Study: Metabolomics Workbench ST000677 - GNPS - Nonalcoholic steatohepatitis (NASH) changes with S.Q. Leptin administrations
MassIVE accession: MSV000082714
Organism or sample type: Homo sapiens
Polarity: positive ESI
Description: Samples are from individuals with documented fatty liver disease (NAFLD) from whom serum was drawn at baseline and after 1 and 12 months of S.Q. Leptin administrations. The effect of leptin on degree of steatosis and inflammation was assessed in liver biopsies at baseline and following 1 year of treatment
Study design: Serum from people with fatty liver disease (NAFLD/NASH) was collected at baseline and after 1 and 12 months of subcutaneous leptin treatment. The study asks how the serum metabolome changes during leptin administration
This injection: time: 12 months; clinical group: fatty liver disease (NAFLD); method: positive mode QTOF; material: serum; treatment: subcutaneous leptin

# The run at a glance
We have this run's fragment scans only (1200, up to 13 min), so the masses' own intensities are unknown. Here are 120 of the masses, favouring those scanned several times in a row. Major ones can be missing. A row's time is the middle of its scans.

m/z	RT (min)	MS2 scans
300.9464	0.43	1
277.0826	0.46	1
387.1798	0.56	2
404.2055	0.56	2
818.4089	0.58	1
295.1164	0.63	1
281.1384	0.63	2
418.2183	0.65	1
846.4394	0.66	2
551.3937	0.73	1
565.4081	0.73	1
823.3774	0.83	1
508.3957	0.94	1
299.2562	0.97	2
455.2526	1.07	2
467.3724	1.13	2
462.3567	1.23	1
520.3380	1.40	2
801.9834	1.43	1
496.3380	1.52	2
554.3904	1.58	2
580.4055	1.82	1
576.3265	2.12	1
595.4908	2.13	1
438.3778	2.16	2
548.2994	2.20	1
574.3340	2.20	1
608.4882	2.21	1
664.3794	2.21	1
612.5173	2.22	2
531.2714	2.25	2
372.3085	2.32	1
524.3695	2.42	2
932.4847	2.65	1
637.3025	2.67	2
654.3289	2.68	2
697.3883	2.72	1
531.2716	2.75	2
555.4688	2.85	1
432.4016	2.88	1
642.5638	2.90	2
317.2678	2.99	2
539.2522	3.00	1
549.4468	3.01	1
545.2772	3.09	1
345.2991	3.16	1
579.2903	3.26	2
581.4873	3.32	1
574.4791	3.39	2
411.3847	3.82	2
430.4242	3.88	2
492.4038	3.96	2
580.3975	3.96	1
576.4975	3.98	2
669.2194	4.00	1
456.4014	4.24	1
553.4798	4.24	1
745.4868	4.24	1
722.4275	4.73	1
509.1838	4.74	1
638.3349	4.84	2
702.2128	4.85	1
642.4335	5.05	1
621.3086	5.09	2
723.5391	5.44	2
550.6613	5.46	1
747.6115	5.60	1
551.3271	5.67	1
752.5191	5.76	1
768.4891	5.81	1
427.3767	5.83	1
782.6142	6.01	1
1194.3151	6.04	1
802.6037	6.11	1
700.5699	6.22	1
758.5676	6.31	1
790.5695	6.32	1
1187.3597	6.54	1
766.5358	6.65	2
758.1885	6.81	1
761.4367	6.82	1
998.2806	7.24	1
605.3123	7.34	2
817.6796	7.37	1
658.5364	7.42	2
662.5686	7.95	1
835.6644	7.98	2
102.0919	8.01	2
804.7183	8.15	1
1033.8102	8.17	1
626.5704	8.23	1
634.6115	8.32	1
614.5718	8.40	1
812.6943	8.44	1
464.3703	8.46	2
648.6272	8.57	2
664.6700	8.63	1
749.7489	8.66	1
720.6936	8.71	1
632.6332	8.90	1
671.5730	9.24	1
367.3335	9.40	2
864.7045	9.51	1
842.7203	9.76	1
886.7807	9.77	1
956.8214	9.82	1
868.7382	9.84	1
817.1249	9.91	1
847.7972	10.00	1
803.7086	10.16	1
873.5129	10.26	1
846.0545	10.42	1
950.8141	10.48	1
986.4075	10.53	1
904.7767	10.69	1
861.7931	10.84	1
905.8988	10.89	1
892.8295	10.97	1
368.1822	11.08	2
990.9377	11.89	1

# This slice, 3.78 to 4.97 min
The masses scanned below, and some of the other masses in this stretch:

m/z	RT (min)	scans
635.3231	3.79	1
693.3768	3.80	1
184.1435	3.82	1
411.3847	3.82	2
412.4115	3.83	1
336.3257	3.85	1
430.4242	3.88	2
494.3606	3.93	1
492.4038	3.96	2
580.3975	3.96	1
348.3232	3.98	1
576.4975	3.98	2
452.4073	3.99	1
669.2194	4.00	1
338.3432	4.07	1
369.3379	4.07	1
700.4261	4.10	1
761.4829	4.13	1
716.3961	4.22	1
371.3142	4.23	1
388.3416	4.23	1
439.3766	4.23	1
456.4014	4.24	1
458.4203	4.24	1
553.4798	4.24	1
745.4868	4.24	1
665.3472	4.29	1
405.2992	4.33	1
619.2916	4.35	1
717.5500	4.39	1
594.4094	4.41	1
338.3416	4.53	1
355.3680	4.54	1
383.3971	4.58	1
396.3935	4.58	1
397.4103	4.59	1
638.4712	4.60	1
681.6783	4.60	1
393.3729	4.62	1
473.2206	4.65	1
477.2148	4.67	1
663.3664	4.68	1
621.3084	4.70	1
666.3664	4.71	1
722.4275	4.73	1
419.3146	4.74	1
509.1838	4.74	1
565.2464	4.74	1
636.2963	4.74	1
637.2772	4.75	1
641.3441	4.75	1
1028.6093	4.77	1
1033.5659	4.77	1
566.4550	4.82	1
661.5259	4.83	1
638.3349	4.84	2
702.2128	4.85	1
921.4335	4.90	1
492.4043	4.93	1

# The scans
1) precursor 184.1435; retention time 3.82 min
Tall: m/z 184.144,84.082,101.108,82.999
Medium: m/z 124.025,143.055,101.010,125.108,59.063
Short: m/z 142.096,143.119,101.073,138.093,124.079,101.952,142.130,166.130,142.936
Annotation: Best ion formula, uncertain: C9H18N3O+. This spectrum alone may not be enough to confirm it.

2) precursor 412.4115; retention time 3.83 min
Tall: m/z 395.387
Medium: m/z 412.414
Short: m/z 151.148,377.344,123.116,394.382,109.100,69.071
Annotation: Ion C26H54NO2+, likely [M+NH4]+ of C26H50O2; structure open. Likely class: Fatty Acyls.
Peak assignments:
- 412.414 C26H54NO2+ (precursor)
- 395.387 C26H51O2+ loss of NH3

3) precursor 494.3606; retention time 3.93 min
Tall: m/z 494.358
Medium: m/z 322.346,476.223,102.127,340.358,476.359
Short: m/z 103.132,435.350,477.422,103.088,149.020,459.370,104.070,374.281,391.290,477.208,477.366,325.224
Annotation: Tentatively the lipid LPE O-20:1 (C25H52NO6P, [M+H]+). This scan alone may not settle the call.
Peak assignments:
- 494.358 C25H53NO6P+ (precursor)
- 374.281 C20H41NO3P+
- 340.358 C22H46NO+
- 322.346 C22H44N+
- 104.070 C4H10NO2+
- 102.127 C6H16N+

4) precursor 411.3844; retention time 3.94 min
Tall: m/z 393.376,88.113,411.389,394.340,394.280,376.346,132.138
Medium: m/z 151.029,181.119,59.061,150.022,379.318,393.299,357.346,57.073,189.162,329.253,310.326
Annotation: Precursor loses H2O to 393.376, H2O + NH3 to 376.346. By mass alone: 132.138 C7H18NO+, 88.113 C5H14N+.

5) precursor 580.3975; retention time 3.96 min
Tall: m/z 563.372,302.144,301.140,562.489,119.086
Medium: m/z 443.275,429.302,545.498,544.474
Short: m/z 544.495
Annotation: Precursor loses NH3 to 563.372. By mass alone: 119.086 C9H11+. Formula candidates: C29H59NO8P+ 0.49.

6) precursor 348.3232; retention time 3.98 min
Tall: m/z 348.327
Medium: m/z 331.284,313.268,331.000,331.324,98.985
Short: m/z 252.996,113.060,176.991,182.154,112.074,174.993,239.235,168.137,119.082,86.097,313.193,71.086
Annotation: Best ion formula, uncertain: C23H42NO+.

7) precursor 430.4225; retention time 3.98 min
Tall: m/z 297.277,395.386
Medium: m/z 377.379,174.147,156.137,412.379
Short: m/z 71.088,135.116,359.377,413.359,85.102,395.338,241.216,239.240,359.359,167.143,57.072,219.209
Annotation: Precursor loses H2O + NH3 to 395.386. Formula candidates: C26H56NO3+ 0.18.

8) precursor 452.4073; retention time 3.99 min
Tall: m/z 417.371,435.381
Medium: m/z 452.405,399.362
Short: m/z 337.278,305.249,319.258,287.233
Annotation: Ion C28H54NO3+, likely [M+NH4]+ of C28H50O3; structure open.
Possible structures for C28H50O3 [M+NH4]+ (probability):
- 15-(5-nonylfuran-2-yl)pentadecanoic acid, CCCCCCCCCc1ccc(CCCCCCCCCCCCCCC(=O)O)o1 0.40
- something else 0.60
Peak assignments:
- 452.405 C28H54NO3+ (precursor)
- 435.381 C28H51O3+ loss of NH3
- 417.371 C28H49O2+ loss of H2O + NH3
- 399.362 C28H47O+ loss of 2 H2O + NH3

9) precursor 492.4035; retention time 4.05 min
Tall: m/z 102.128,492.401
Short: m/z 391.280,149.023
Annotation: Best ion formula, uncertain: C30H54NO4+.
Peak assignments:
- 492.401 C30H54NO4+ (precursor)
- 102.128 C6H16N+

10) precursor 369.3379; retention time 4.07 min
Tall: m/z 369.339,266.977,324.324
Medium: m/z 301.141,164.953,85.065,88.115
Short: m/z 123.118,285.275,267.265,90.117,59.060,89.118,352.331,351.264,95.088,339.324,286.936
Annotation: By mass alone: 85.065 C5H9O+, 59.060 C2H7N2+.

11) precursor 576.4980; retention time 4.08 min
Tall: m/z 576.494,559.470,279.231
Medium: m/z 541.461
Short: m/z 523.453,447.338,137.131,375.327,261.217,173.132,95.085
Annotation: Ion C36H66NO4+, likely [M+NH4]+ of C36H62O4; structure open. Likely class: Fatty Acyls.
Peak assignments:
- 576.494 C36H66NO4+ (precursor)
- 559.470 C36H63O4+ loss of NH3
- 541.461 C36H61O3+ loss of H2O + NH3
- 523.453 C36H59O2+ loss of 2 H2O + NH3
- 279.231 C18H31O2+

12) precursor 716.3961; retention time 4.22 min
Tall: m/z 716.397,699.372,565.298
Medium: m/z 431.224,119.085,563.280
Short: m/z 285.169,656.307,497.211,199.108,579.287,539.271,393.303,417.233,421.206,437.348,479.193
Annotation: Precursor loses NH3 to 699.372. By mass alone: 119.085 C9H11+. Formula candidates: C37H59NNaO11+ 0.21.

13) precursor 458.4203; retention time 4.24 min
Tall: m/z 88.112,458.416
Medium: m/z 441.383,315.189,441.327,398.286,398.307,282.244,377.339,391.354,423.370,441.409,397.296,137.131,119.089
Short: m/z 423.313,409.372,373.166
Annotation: Best ion formula, uncertain: C27H56NO4+.
Peak assignments:
- 458.416 C27H56NO4+ (precursor)
- 391.354 C26H47O2+
- 377.339 C25H45O2+
- 88.112 C5H14N+

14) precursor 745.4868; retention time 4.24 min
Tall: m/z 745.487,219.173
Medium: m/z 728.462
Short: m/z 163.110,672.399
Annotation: Tentatively CC(C)(C)c1cc(Cn2c(=O)n(Cc3cc(C(C)(C)C)c(O)c(C(C)(C)C)c3)c(=O)n(Cc3cc(C(C)(C)C)c(O)c(C(C)(C)C)c3)c2=O)ccc1O (C44H61N3O6, [M+NH4]+). Likely class: Benzene and substituted derivatives.
Possible structures for C44H61N3O6 [M+NH4]+ (probability):
- CC(C)(C)c1cc(Cn2c(=O)n(Cc3cc(C(C)(C)C)c(O)c(C(C)(C)C)c3)c(=O)n(Cc3cc(C(C)(C)C)c(O)c(C(C)(C)C)c3)c2=O)ccc1O 0.67
- something else 0.33
Peak assignments:
- 745.487 C44H65N4O6+ (precursor)
- 728.462 C44H62N3O6+ loss of NH3
- 672.399 C40H54N3O6+ loss of C4H11N
- 219.173 C15H23O+

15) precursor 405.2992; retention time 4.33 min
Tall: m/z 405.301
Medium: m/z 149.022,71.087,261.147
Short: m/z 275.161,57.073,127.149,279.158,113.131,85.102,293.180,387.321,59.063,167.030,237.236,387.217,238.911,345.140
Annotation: By mass alone: 127.149 C9H19+, 85.102 C6H13+.

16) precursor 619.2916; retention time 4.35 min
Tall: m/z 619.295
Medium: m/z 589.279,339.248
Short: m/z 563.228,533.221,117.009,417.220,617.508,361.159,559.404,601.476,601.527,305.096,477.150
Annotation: Precursor loses CH2O to 589.279, C4H8 to 563.228.

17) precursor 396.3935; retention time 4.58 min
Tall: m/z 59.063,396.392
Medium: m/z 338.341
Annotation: Best ion formula, uncertain: C24H50N3O+. Another ion of the same compound would help confirm this.

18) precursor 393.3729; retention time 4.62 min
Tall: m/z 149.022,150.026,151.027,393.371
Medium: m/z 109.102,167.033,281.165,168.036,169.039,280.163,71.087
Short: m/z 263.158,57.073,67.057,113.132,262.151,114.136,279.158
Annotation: Best ion formula, uncertain: C26H49O2+. Another ion of the same compound would help confirm this. Much of the strong signal is not assigned to this ion.

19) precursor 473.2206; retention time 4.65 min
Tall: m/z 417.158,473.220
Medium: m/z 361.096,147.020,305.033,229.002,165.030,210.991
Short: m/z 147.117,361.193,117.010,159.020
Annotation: Precursor loses C4H8 to 417.158. Formula candidates: C23H39O6P2+ 0.16.

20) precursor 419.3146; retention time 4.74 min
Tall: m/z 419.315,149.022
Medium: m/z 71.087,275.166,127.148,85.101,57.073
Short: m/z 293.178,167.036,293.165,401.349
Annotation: Best ion formula, uncertain: C26H43O4+. This spectrum alone may not be enough to confirm it.
Peak assignments:
- 419.315 C26H43O4+ (precursor)
- 149.022 C8H5O3+
- 127.148 C9H19+
- 85.101 C6H13+

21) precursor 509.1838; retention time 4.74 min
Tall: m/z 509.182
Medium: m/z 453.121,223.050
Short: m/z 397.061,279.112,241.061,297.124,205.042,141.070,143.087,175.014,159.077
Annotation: Reads as metal adduct ion.

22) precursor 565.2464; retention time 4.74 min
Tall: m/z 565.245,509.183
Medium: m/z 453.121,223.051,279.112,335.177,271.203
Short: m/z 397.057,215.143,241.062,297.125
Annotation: Best ion formula, uncertain: C29H43O7P2+.
Peak assignments:
- 565.245 C29H43O7P2+ (precursor)
- 509.183 C25H35O7P2+ loss of C4H8
- 453.121 C21H27O7P2+
- 397.057 C17H19O7P2+
- 271.203 C19H27O+
- 223.051 C11H12O3P+

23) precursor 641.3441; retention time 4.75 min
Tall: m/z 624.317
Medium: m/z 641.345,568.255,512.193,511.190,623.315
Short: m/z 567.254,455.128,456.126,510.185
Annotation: Precursor loses NH3 to 624.317. Formula candidates: C35H49N2O9+ 0.19.

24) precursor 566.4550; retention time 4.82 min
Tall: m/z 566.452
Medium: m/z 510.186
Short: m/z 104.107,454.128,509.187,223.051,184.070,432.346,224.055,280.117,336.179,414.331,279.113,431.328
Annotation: Best ion formula, uncertain: C30H65NO6P+.

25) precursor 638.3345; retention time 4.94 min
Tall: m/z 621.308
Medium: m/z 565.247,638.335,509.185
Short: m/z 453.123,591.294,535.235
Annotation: Best ion formula, uncertain: C33H54NO7P2+.
Possible structures for C33H50O7P2 [M+NH4]+ (probability):
- CC(C)(C)c1ccc(OP2OCC3(CO2)COP(=O)(Oc2ccc(C(C)(C)C)cc2C(C)(C)C)OC3)c(C(C)(C)C)c1 0.39
- something else 0.61
Peak assignments:
- 638.335 C33H54NO7P2+ (precursor)
- 621.308 C33H51O7P2+ loss of NH3
- 565.247 C29H43O7P2+ loss of C4H11N
- 509.185 C25H35O7P2+

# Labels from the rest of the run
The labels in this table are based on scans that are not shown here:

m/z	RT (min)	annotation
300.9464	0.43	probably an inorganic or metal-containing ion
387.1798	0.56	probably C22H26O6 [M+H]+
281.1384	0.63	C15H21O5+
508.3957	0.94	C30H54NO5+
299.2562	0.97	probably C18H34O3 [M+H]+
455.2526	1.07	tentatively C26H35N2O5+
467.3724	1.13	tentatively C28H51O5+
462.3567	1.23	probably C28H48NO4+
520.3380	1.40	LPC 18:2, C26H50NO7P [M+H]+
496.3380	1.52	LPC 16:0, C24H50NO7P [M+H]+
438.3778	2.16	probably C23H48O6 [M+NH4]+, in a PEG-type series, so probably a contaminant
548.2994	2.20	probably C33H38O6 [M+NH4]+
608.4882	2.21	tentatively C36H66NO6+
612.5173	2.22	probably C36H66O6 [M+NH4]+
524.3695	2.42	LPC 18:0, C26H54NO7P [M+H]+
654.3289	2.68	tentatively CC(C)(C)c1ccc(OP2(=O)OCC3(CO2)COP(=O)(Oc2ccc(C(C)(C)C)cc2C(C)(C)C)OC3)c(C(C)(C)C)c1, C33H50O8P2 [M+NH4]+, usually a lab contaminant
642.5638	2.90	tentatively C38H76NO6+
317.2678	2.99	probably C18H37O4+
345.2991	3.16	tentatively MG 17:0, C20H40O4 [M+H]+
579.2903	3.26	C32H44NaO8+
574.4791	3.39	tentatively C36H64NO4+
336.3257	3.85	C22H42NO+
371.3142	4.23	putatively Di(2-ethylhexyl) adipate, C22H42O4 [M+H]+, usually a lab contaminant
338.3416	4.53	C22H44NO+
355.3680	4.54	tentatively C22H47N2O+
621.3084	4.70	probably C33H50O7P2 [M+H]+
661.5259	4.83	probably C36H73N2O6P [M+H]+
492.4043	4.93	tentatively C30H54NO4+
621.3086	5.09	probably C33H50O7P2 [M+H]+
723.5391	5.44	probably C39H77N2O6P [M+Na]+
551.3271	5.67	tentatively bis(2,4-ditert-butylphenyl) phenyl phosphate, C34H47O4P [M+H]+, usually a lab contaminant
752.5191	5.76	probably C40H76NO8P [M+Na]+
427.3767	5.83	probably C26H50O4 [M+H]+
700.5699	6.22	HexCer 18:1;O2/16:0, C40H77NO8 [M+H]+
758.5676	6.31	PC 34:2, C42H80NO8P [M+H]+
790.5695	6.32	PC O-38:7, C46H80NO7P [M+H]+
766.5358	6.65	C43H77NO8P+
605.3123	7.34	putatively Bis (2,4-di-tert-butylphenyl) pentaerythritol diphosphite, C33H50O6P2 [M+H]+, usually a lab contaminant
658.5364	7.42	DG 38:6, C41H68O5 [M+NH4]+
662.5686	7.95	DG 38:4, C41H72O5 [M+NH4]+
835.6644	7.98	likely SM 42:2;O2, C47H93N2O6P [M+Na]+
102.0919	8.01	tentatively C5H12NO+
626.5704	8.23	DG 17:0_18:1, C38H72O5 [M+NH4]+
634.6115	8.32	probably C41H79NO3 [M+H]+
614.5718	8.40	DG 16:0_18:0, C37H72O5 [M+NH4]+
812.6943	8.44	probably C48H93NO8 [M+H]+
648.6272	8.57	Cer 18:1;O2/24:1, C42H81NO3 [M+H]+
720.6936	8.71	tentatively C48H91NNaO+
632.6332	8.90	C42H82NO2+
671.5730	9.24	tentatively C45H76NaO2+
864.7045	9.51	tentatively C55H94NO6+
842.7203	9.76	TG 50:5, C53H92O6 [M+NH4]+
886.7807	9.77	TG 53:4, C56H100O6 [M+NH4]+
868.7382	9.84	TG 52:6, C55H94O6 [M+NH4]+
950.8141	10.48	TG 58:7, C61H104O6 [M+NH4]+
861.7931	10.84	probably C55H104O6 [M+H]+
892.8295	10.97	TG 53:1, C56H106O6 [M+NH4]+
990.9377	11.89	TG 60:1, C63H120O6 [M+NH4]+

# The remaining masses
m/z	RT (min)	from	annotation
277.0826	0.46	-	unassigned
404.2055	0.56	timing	probably [M+NH4]+ of the molecule that gives 387.1798 (C22H26O6)
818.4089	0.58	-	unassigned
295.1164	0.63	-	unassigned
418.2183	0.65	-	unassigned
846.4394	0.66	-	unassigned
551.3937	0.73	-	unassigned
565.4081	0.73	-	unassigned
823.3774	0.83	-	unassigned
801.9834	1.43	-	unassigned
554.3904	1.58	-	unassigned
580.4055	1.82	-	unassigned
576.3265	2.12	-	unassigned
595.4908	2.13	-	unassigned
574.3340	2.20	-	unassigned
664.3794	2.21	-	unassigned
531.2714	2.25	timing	probably [M+H]+ of the molecule that gives 548.2994 (C33H38O6)
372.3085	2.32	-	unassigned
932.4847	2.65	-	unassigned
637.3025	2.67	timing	probably [M+H]+ of the molecule that gives 654.3289 (C33H50O8P2), usually a lab contaminant
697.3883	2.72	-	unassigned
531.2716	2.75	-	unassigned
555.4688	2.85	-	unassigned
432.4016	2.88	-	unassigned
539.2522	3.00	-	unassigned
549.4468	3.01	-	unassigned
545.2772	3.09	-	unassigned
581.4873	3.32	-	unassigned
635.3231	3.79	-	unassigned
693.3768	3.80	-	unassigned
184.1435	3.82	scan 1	tentatively C9H18N3O+
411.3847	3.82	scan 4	unassigned
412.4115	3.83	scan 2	probably C26H50O2 [M+NH4]+
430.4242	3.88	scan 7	unassigned
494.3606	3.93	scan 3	tentatively LPE O-20:1, C25H52NO6P [M+H]+
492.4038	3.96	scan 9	tentatively C30H54NO4+
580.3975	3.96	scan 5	unassigned
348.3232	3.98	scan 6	tentatively C23H42NO+
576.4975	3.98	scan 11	probably C36H62O4 [M+NH4]+
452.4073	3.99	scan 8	probably C28H50O3 [M+NH4]+
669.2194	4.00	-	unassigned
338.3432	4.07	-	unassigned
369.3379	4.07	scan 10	unassigned
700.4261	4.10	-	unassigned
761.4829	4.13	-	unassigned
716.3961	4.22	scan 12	unassigned
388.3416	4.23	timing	probably [M+NH4]+ of the molecule that gives 371.3142 (putatively Di(2-ethylhexyl) adipate), usually a lab contaminant
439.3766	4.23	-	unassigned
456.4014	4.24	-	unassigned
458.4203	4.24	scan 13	tentatively C27H56NO4+
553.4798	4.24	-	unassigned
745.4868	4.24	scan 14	tentatively CC(C)(C)c1cc(Cn2c(=O)n(Cc3cc(C(C)(C)C)c(O)c(C(C)(C)C)c3)c(=O)n(Cc3cc(C(C)(C)C)c(O)c(C(C)(C)C)c3)c2=O)ccc1O, C44H61N3O6 [M+NH4]+, usually a lab contaminant
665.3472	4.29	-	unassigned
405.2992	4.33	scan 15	unassigned
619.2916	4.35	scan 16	unassigned
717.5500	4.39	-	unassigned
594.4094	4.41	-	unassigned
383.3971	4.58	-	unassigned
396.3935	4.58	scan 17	tentatively C24H50N3O+
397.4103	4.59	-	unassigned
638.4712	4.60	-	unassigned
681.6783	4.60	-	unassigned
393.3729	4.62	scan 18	tentatively C26H49O2+ (the spectrum may be mixed)
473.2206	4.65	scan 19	unassigned
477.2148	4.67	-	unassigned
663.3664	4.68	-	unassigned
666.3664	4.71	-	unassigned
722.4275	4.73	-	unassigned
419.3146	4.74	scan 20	tentatively C26H43O4+
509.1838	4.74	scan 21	probably a metal adduct ion
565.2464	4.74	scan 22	tentatively C29H43O7P2+
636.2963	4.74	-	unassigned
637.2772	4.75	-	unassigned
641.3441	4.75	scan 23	unassigned
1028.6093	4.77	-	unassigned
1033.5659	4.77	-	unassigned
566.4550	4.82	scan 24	tentatively C30H65NO6P+
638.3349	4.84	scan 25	tentatively C33H54NO7P2+
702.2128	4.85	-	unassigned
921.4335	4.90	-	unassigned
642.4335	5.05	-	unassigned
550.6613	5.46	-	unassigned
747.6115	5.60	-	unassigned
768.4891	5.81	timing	probably [M+K]+ of the molecule that gives 752.5191 (C40H76NO8P)
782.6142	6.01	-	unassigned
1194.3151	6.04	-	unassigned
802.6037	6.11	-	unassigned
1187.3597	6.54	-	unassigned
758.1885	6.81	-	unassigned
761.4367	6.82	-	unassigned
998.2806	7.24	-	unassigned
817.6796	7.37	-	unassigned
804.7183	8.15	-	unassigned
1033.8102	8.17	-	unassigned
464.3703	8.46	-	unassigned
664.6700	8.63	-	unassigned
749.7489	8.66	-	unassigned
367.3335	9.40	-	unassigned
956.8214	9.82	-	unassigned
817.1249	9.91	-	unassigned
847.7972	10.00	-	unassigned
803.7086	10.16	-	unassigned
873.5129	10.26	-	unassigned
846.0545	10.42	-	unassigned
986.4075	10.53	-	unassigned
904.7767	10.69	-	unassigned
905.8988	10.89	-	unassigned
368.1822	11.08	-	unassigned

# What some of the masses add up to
- At 0.56 min, 2 masses probably come from one molecule, C22H26O6: 387.1798 [M+H]+ and 404.2055 [M+NH4]+.
- At 2.20 min, 2 masses probably come from one molecule, C33H38O6: 548.2994 [M+NH4]+ and 531.2714 [M+H]+.
- At 2.68 min, 2 masses probably come from one molecule, tentatively CC(C)(C)c1ccc(OP2(=O)OCC3(CO2)COP(=O)(Oc2ccc(C(C)(C)C)cc2C(C)(C)C)OC3)c(C(C)(C)C)c1 (C33H50O8P2), usually a lab contaminant: 654.3289 [M+NH4]+ and 637.3025 [M+H]+.
- At 4.23 min, 2 masses probably come from one molecule, putatively Di(2-ethylhexyl) adipate (C22H42O4), usually a lab contaminant: 371.3142 [M+H]+ and 388.3416 [M+NH4]+.
- At 5.76 min, 2 masses probably come from one molecule, C40H76NO8P: 752.5191 [M+Na]+ and 768.4891 [M+K]+.